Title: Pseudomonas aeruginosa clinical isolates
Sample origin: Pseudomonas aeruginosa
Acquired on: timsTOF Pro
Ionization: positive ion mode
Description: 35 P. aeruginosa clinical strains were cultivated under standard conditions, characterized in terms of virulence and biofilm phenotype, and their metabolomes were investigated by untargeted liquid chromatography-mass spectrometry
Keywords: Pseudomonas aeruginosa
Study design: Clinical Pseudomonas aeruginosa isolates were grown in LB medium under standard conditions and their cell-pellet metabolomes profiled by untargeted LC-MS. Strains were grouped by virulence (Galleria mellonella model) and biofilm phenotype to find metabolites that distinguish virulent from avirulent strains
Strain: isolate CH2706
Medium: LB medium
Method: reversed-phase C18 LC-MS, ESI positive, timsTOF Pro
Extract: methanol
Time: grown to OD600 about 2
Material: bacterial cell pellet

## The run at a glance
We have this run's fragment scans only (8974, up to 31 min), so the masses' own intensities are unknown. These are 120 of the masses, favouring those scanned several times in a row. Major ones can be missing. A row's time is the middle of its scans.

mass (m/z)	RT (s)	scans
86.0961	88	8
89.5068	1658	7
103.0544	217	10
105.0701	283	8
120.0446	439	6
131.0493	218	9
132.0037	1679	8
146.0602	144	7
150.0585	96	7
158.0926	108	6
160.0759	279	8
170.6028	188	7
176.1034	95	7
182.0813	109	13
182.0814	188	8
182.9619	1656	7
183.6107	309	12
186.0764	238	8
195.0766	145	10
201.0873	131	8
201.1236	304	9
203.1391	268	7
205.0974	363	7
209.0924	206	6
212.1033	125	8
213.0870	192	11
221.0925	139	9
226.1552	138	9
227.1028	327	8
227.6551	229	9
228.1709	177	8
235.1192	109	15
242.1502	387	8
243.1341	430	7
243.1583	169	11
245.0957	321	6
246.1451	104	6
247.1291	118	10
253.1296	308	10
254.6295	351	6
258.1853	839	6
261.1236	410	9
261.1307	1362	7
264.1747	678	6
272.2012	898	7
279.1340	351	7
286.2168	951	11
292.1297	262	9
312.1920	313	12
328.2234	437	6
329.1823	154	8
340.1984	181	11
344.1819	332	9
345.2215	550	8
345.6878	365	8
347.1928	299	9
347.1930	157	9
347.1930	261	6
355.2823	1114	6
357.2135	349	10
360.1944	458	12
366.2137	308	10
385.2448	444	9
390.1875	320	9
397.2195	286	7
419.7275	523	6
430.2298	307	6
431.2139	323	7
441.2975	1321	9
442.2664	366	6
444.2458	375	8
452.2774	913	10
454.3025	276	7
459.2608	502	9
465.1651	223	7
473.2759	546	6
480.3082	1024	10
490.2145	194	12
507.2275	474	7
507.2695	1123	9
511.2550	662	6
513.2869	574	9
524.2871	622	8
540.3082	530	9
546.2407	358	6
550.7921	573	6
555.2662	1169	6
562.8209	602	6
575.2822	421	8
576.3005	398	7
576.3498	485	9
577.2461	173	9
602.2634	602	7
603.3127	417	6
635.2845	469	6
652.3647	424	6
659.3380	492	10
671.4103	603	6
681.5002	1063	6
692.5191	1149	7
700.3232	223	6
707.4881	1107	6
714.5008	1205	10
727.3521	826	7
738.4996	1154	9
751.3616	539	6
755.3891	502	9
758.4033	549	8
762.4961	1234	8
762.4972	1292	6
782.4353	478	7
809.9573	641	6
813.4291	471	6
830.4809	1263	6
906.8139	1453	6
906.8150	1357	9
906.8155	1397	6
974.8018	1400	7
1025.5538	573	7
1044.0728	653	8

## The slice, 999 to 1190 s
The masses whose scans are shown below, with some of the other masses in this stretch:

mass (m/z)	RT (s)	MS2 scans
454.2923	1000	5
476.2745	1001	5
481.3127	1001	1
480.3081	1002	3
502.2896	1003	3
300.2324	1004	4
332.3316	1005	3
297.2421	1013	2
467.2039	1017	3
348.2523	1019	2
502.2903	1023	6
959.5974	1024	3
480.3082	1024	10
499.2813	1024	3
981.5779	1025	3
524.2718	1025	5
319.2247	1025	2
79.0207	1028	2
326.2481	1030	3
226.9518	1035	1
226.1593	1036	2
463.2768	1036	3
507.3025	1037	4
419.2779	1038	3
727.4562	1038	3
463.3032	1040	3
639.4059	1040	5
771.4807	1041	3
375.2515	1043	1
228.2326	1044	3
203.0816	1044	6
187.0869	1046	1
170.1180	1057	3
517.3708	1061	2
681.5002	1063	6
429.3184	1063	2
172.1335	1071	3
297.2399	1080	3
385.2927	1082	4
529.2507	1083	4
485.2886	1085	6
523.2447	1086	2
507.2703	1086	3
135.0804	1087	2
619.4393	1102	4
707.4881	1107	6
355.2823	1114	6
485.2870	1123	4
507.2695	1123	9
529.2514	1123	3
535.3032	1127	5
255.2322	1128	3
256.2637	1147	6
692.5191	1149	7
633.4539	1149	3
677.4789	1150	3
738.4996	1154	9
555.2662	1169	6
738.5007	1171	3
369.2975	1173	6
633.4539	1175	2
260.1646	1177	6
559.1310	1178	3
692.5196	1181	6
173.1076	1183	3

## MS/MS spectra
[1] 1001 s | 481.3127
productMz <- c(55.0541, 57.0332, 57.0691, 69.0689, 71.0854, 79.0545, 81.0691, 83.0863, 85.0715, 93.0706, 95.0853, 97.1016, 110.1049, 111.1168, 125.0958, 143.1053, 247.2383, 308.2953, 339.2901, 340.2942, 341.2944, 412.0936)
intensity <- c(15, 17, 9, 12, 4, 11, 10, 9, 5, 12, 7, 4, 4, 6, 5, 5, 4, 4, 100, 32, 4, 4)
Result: Composition C23H47NO7P+; not identified further. Class: Glycerophospholipids. The selected precursor is its M+1 isotope peak.

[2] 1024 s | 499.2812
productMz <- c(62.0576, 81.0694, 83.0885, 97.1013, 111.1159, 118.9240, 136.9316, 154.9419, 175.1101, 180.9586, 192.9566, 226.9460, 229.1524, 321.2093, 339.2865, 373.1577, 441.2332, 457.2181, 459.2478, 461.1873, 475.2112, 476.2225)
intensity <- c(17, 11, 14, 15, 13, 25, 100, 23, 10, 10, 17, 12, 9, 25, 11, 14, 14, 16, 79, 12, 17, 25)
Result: Low-mass fragments fit 97.1013 C7H13+, 81.0694 C6H9+.

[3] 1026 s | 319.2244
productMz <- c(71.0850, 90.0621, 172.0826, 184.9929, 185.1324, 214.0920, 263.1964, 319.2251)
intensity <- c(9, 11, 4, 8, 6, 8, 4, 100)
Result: Composition C18H32NaO3+; not identified further. Another ion of the same compound would help confirm this.

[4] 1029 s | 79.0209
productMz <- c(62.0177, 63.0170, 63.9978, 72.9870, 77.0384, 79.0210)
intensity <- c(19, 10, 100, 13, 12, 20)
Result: Tentative composition C2H7OS+.
Possible structures for C2H6OS [M+H]+ (probability): Dimethyl sulfoxide, C[S+](C)[O-], p=0.21 | not listed, p=0.79

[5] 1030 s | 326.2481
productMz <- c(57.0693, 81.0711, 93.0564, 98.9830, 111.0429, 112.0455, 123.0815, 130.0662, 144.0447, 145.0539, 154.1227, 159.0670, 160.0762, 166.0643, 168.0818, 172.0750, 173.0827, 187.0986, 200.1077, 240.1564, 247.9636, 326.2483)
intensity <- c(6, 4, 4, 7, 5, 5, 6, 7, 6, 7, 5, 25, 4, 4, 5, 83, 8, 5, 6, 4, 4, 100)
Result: Ion C22H32NO+, likely [M+H]+ of C22H31NO; structure open. This scan alone may not settle the call.
Peaks: 57.0693 C4H9+ | 123.0815 C8H11O+ | 130.0662 C9H8N+ | 144.0447 C9H6NO+ | 154.1227 C9H16NO+ | 160.0762 C10H10NO+ | 166.0643 C12H8N+ | 168.0818 C12H10N+ | 172.0750 C11H10NO+ | 200.1077 C13H14NO+ | 326.2483 C22H32NO+ (precursor)
Possible structures for C22H31NO [M+H]+ (probability): 2-[(Z)-dodec-7-enyl]-1-methylquinolin-4-one, CCCCC=CCCCCCCc1cc(=O)c2ccccc2n1C, p=0.06 | 2-[(Z)-dodec-5-enyl]-1-methylquinolin-4-one, CCCCCCC=CCCCCc1cc(=O)c2ccccc2n1C, p=0.04 | not listed, p=0.90

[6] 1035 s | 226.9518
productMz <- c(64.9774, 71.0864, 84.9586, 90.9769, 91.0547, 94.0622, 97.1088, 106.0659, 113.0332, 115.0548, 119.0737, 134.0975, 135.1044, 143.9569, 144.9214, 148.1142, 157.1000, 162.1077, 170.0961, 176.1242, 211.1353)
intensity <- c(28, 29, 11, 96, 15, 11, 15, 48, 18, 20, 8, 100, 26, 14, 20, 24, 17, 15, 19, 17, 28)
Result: No annotation.

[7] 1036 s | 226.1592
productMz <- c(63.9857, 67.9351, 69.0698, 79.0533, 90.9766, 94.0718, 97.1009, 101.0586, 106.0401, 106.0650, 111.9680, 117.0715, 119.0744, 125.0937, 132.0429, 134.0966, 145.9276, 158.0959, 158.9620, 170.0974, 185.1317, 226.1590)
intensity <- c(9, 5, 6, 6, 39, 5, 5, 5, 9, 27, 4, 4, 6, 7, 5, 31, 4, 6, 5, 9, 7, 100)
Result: Composition C16H20N+; not identified further.

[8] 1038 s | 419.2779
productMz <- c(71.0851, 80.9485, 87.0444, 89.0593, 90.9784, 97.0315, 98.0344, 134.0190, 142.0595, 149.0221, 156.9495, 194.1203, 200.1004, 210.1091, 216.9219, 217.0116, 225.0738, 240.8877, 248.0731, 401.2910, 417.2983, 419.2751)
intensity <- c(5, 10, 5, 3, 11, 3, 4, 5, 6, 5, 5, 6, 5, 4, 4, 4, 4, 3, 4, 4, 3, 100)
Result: Low-mass fragments fit 98.0344 C3H4N3O+, 89.0593 C4H9O2+, 87.0444 C4H7O2+, 71.0851 C5H11+. Commonly read as 89.0593 (polyethylene glycol unit), though other structures fit.

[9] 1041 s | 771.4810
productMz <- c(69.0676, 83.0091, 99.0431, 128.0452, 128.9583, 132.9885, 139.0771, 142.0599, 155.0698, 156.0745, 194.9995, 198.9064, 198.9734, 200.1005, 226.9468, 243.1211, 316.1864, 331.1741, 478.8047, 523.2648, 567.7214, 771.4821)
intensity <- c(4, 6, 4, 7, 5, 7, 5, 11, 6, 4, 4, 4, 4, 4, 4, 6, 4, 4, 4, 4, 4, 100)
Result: Tentative composition C46H68NaO8+.

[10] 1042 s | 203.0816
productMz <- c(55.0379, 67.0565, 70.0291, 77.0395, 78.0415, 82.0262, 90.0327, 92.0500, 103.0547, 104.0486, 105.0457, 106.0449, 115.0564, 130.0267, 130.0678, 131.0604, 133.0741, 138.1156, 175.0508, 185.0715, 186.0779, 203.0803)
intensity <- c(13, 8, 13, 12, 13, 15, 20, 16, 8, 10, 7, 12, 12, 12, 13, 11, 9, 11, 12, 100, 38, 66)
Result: [M+H]+ of C11H10N2O2; best candidate, uncertain: Vasicinone, O=c1c2ccccc2nc2n1CCC2O.
Peaks: 70.0291 C3H4NO+ | 77.0395 C6H5+ | 92.0500 C6H6N+ | 103.0547 C8H7+ | 104.0486 C7H6N+ (C4H5NO2 lost) | 105.0457 C6H5N2+ (C5H6O2 lost) | 131.0604 C8H7N2+ (C3H4O2 lost) | 175.0508 C9H7N2O2+ (C2H4 lost) | 185.0715 C11H9N2O+ (H2O lost) | 203.0803 C11H11N2O2+ (precursor)
Possible structures for C11H10N2O2 [M+H]+ (probability): Vasicinone, O=c1c2ccccc2nc2n1CCC2O, p=0.58 | not listed, p=0.42

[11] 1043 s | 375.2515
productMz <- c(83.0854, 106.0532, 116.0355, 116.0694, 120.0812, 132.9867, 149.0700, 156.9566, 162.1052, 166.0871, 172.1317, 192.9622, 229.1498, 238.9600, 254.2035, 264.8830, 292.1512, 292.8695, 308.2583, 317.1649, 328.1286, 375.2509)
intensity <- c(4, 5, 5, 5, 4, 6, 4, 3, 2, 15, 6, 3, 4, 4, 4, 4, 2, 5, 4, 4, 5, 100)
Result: Low-mass fragments fit 120.0812 C8H10N+, 83.0854 C6H11+. Commonly read as 120.0812 (phenylalanine immonium), though other structures fit.

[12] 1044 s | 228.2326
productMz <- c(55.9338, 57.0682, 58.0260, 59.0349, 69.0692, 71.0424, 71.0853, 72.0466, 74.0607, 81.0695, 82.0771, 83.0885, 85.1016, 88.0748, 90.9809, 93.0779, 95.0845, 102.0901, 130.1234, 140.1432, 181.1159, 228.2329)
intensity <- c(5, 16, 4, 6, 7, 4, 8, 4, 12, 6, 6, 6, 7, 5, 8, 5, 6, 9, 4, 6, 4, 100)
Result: Tentative composition C14H30NO+.

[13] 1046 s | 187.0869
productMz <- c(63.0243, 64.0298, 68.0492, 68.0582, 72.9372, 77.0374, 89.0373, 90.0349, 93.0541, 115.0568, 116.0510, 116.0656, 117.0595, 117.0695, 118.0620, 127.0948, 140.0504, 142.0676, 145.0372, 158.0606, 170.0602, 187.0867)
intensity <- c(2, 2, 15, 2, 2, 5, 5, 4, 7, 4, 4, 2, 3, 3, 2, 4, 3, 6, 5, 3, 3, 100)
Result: Ion C11H11N2O+, likely [M+H]+ of C11H10N2O; structure open.

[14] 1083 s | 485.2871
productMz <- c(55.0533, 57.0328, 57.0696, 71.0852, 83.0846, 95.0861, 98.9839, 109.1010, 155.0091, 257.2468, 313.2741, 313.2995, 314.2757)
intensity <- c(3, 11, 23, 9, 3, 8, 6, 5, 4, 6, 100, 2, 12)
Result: Lipid LPG 16:0 (C22H45O9P, [M+H]+); chains and positions are not fixed.
Peaks: 57.0328 C3H5O+ | 57.0696 C4H9+ | 71.0852 C5H11+ | 95.0861 C7H11+ | 98.9839 H4O4P+ | 109.1010 C8H13+ | 257.2468 C16H33O2+ | 313.2741 C19H37O3+

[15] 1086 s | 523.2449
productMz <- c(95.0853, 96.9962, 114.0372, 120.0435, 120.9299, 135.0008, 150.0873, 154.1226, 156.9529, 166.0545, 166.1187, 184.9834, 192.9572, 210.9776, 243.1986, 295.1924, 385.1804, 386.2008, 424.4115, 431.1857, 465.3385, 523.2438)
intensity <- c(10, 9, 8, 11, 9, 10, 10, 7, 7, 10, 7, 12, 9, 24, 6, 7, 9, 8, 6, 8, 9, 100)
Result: Comes out with scan 14, and together they fit one molecule, C22H45O9P, as [M+H]+ there and [M+K]+ here. Without that clue: Low-mass fragments fit 154.1226 C9H16NO+, 95.0853 C7H11+.

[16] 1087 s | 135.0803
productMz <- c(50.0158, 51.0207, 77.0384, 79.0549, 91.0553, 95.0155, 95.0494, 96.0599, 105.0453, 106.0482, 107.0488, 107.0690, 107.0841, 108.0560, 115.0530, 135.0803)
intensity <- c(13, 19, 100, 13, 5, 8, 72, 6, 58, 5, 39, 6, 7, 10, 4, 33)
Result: Tentative composition C9H11O+. May be an in-source fragment.
Peaks: 50.0158 C4H2+• | 77.0384 C6H5+ (C3H6O lost) | 79.0549 C6H7+ (C3H4O lost) | 91.0553 C7H7+ (C2H4O lost) | 95.0494 C6H7O+ (C3H4 lost) | 107.0488 C7H7O+ (C2H4 lost) | 135.0803 C9H11O+ (precursor)

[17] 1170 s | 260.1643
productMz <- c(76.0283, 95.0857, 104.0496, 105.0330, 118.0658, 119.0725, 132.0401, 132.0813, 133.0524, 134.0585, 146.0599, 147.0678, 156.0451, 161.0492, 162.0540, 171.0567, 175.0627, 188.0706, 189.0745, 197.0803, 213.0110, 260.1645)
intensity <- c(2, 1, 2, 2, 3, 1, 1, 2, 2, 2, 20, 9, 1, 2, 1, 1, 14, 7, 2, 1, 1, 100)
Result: Formula C16H21NO2, ion [M+H]+. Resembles 2-heptyl-3-hydroxy-4(1H)-Quinolone (CCCCCCCc1[nH]c2ccccc2c(=O)c1O) but not peak for peak; possibly an isomer.
Peaks: 104.0496 C7H6N+ | 118.0658 C8H8N+ | 133.0524 C8H7NO+• | 146.0599 C9H8NO+ | 147.0678 C9H9NO+• | 175.0627 C10H9NO2+• | 188.0706 C11H10NO2+ (C5H12 lost) | 260.1645 C16H22NO2+ (precursor)

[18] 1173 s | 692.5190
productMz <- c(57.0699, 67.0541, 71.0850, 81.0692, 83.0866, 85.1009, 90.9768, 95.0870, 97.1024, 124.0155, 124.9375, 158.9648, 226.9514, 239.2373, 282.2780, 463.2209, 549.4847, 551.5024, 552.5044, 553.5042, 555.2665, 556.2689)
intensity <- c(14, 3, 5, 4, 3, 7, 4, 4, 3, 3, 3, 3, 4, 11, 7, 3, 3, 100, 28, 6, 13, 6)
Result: Low-mass fragments fit 85.1009 C6H13+, 57.0699 C4H9+.

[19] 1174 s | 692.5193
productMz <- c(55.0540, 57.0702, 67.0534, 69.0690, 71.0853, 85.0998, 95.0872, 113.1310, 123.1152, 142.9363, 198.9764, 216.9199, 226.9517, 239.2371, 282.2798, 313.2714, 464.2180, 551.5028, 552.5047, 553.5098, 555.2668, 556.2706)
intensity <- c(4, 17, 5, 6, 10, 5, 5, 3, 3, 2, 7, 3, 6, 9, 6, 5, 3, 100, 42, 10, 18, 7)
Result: Fragments are those of a phosphatidylethanolamine. Mass fits PE 32:0, C37H74NO8P, as [M+H]+. Sum composition; the individual chains are not resolved.
Peaks: 55.0540 C4H7+ | 57.0702 C4H9+ | 67.0534 C5H7+ | 69.0690 C5H9+ | 71.0853 C5H11+ | 239.2371 C16H31O+ | 282.2798 C18H36NO+ | 551.5028 C35H67O4+

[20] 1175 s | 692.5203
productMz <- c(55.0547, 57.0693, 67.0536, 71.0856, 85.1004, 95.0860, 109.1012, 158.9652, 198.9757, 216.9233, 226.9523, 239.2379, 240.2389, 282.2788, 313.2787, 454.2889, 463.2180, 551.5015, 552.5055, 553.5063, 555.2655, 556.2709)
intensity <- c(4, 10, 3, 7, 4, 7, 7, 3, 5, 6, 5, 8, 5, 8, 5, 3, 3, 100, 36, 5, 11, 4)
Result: Lipid: PE 32:0 (C37H74NO8P, [M+H]+). Sum composition; the individual chains are not resolved.
Peaks: 57.0693 C4H9+ | 71.0856 C5H11+ | 85.1004 C6H13+ | 95.0860 C7H11+ | 109.1012 C8H13+ | 239.2379 C16H31O+ | 282.2788 C18H36NO+

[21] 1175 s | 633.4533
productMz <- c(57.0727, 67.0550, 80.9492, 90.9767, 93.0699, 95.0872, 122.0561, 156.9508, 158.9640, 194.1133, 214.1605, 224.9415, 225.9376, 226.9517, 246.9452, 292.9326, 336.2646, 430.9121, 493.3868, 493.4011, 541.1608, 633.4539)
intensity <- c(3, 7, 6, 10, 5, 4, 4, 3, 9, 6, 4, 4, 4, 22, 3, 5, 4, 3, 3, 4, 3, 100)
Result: Low-mass fragments fit 93.0699 C7H9+.

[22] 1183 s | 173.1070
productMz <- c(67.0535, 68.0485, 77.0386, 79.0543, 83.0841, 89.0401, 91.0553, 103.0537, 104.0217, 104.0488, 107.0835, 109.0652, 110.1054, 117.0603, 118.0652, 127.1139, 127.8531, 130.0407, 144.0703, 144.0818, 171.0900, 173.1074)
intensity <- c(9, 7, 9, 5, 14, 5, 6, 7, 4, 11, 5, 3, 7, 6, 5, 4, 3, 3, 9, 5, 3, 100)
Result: Tentative composition C11H13N2+.

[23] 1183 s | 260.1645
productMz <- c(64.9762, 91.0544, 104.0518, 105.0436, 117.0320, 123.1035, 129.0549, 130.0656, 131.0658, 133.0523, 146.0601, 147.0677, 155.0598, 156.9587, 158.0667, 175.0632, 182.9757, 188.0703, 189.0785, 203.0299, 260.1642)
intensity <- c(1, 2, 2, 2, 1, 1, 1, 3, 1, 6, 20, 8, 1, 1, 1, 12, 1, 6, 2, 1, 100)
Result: C16H21NO2, [M+H]+: 2-heptyl-3-hydroxy-4(1H)-Quinolone or an isomer (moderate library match). CCCCCCCc1[nH]c2ccccc2c(=O)c1O. Compound class: Organoheterocyclic compounds > Quinolines and derivatives.
Peaks: 130.0656 C9H8N+ | 133.0523 C8H7NO+• | 146.0601 C9H8NO+ | 147.0677 C9H9NO+• | 175.0632 C10H9NO2+• | 188.0703 C11H10NO2+ (C5H12 lost) | 260.1642 C16H22NO2+ (precursor)

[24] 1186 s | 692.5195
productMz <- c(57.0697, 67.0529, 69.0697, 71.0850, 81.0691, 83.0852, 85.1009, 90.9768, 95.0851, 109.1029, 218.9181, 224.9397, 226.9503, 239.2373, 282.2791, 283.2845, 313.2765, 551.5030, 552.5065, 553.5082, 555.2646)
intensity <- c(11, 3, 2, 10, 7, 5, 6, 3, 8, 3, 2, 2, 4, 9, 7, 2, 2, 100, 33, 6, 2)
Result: Lipid: PE 32:0 (C37H74NO8P, [M+H]+). Sum composition; the individual chains are not resolved.
Peaks: 57.0697 C4H9+ | 71.0850 C5H11+ | 81.0691 C6H9+ | 83.0852 C6H11+ | 85.1009 C6H13+ | 95.0851 C7H11+ | 239.2373 C16H31O+ | 282.2791 C18H36NO+ | 551.5030 C35H67O4+

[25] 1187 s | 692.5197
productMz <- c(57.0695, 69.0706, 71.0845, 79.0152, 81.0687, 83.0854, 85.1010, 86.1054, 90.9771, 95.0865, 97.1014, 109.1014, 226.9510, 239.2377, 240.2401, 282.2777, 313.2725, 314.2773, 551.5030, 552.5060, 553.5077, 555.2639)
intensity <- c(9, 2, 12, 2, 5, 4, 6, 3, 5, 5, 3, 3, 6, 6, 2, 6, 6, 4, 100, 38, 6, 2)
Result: phosphatidylethanolamine; PE 32:0; C37H74NO8P; [M+H]+. Only the total of carbons and double bonds is known.
Peaks: 57.0695 C4H9+ | 83.0854 C6H11+ | 85.1010 C6H13+ | 95.0865 C7H11+ | 239.2377 C16H31O+ | 551.5030 C35H67O4+

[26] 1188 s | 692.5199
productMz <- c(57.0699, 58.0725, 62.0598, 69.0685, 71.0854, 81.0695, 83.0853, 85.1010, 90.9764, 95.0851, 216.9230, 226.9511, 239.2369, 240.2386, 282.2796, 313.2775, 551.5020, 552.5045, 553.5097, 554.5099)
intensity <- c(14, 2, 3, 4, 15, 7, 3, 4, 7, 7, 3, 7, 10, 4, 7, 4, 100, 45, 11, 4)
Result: phosphatidylethanolamine; PE 32:0; C37H74NO8P; [M+H]+. Only the total of carbons and double bonds is known.
Peaks: 57.0699 C4H9+ | 71.0854 C5H11+ | 81.0695 C6H9+ | 95.0851 C7H11+ | 239.2369 C16H31O+ | 282.2796 C18H36NO+ | 551.5020 C35H67O4+

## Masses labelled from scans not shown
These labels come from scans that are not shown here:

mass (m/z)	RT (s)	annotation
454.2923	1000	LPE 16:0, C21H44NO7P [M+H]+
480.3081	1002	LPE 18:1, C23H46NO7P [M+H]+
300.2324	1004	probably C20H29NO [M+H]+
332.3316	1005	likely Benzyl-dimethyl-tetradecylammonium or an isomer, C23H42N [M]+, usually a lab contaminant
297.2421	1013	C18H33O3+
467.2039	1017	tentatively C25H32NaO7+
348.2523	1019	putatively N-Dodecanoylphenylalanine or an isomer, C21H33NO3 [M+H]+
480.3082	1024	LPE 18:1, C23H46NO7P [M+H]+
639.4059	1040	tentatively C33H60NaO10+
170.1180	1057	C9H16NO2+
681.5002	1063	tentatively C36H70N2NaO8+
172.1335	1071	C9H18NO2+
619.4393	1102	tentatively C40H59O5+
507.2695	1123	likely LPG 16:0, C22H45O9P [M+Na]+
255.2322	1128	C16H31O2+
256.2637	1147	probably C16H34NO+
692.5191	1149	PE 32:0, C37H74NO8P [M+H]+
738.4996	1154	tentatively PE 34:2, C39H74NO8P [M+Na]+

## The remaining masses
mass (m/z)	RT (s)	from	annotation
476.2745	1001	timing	probably [M+Na]+ of the molecule that gives 454.2923 (LPE 16:0)
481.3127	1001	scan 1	perhaps an isotope peak of C23H47NO7P+
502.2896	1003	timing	probably [M+Na]+ of the molecule that gives 480.3081 (LPE 18:1)
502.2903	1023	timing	probably [M+Na]+ of the molecule that gives 480.3082 (LPE 18:1)
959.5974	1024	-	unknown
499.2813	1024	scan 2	unknown
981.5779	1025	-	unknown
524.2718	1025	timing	probably [M+2Na-H]+ of the molecule that gives 480.3082 (LPE 18:1)
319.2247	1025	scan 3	probably C18H32NaO3+
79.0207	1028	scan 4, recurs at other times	tentatively C2H7OS+ (perhaps background, or a peak's tail)
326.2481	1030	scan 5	probably C22H31NO [M+H]+
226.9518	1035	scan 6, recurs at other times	unknown (perhaps background, or a peak's tail)
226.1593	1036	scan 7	probably C16H20N+
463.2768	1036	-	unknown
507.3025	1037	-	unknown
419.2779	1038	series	probably an ethoxylated polymer, one of a series 44.026 Da apart in neutral mass
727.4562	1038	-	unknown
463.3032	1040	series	probably an ethoxylated polymer, one of a series 44.026 Da apart in neutral mass
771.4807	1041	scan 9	tentatively C46H68NaO8+
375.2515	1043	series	probably an ethoxylated polymer, one of a series 44.026 Da apart in neutral mass
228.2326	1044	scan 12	tentatively C14H30NO+
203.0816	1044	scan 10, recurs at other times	tentatively Vasicinone, C11H10N2O2 [M+H]+ (perhaps background, or a peak's tail)
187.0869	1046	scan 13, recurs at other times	probably C11H10N2O [M+H]+ (perhaps background, or a peak's tail)
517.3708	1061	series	probably an ethoxylated polymer, one of a series 44.026 Da apart in neutral mass
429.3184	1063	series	probably an ethoxylated polymer, one of a series 44.026 Da apart in neutral mass
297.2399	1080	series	probably an ethoxylated polymer, one of a series 44.026 Da apart in neutral mass
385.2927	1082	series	probably an ethoxylated polymer, one of a series 44.026 Da apart in neutral mass
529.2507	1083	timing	probably [M+2Na-H]+ of the molecule that gives 485.2886 (LPG 16:0)
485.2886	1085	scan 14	LPG 16:0, C22H45O9P [M+H]+
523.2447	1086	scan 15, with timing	probably [M+K]+ of the molecule that gives 485.2886 (LPG 16:0)
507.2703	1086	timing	probably [M+Na]+ of the molecule that gives 485.2886 (LPG 16:0)
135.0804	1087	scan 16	tentatively C9H11O+
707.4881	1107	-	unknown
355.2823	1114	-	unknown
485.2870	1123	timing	probably [M+H]+ of the molecule that gives 507.2695 (likely LPG 16:0)
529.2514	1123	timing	probably [M+2Na-H]+ of the molecule that gives 507.2695 (likely LPG 16:0)
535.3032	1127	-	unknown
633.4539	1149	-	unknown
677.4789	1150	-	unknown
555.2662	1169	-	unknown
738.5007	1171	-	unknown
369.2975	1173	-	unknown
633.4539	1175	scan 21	unknown
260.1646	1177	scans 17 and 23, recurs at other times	tentatively 2-heptyl-3-hydroxy-4(1H)-Quinolone or an isomer, C16H21NO2 [M+H]+ (perhaps background, or a peak's tail)
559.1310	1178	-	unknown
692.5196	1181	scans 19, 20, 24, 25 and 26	PE 32:0, C37H74NO8P [M+H]+
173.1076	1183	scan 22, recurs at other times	tentatively C11H13N2+ (perhaps background, or a peak's tail)

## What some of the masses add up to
- At 1000 s, 2 masses probably come from one molecule, LPE 16:0 (C21H44NO7P): 454.2923 [M+H]+ and 476.2745 [M+Na]+.
- At 1002 s, 2 masses probably come from one molecule, LPE 18:1 (C23H46NO7P): 480.3081 [M+H]+ and 502.2896 [M+Na]+.
- At 1024 s, 3 masses probably come from one molecule, LPE 18:1 (C23H46NO7P): 480.3082 [M+H]+, 502.2903 [M+Na]+ and 524.2718 [M+2Na-H]+.
- At 1085 s, 4 masses probably come from one molecule, LPG 16:0 (C22H45O9P): 485.2886 [M+H]+, 507.2703 [M+Na]+, 523.2447 [M+K]+ and 529.2507 [M+2Na-H]+.
- At 1123 s, 3 masses probably come from one molecule, likely LPG 16:0 (C22H45O9P): 507.2695 [M+Na]+, 485.2870 [M+H]+ and 529.2514 [M+2Na-H]+.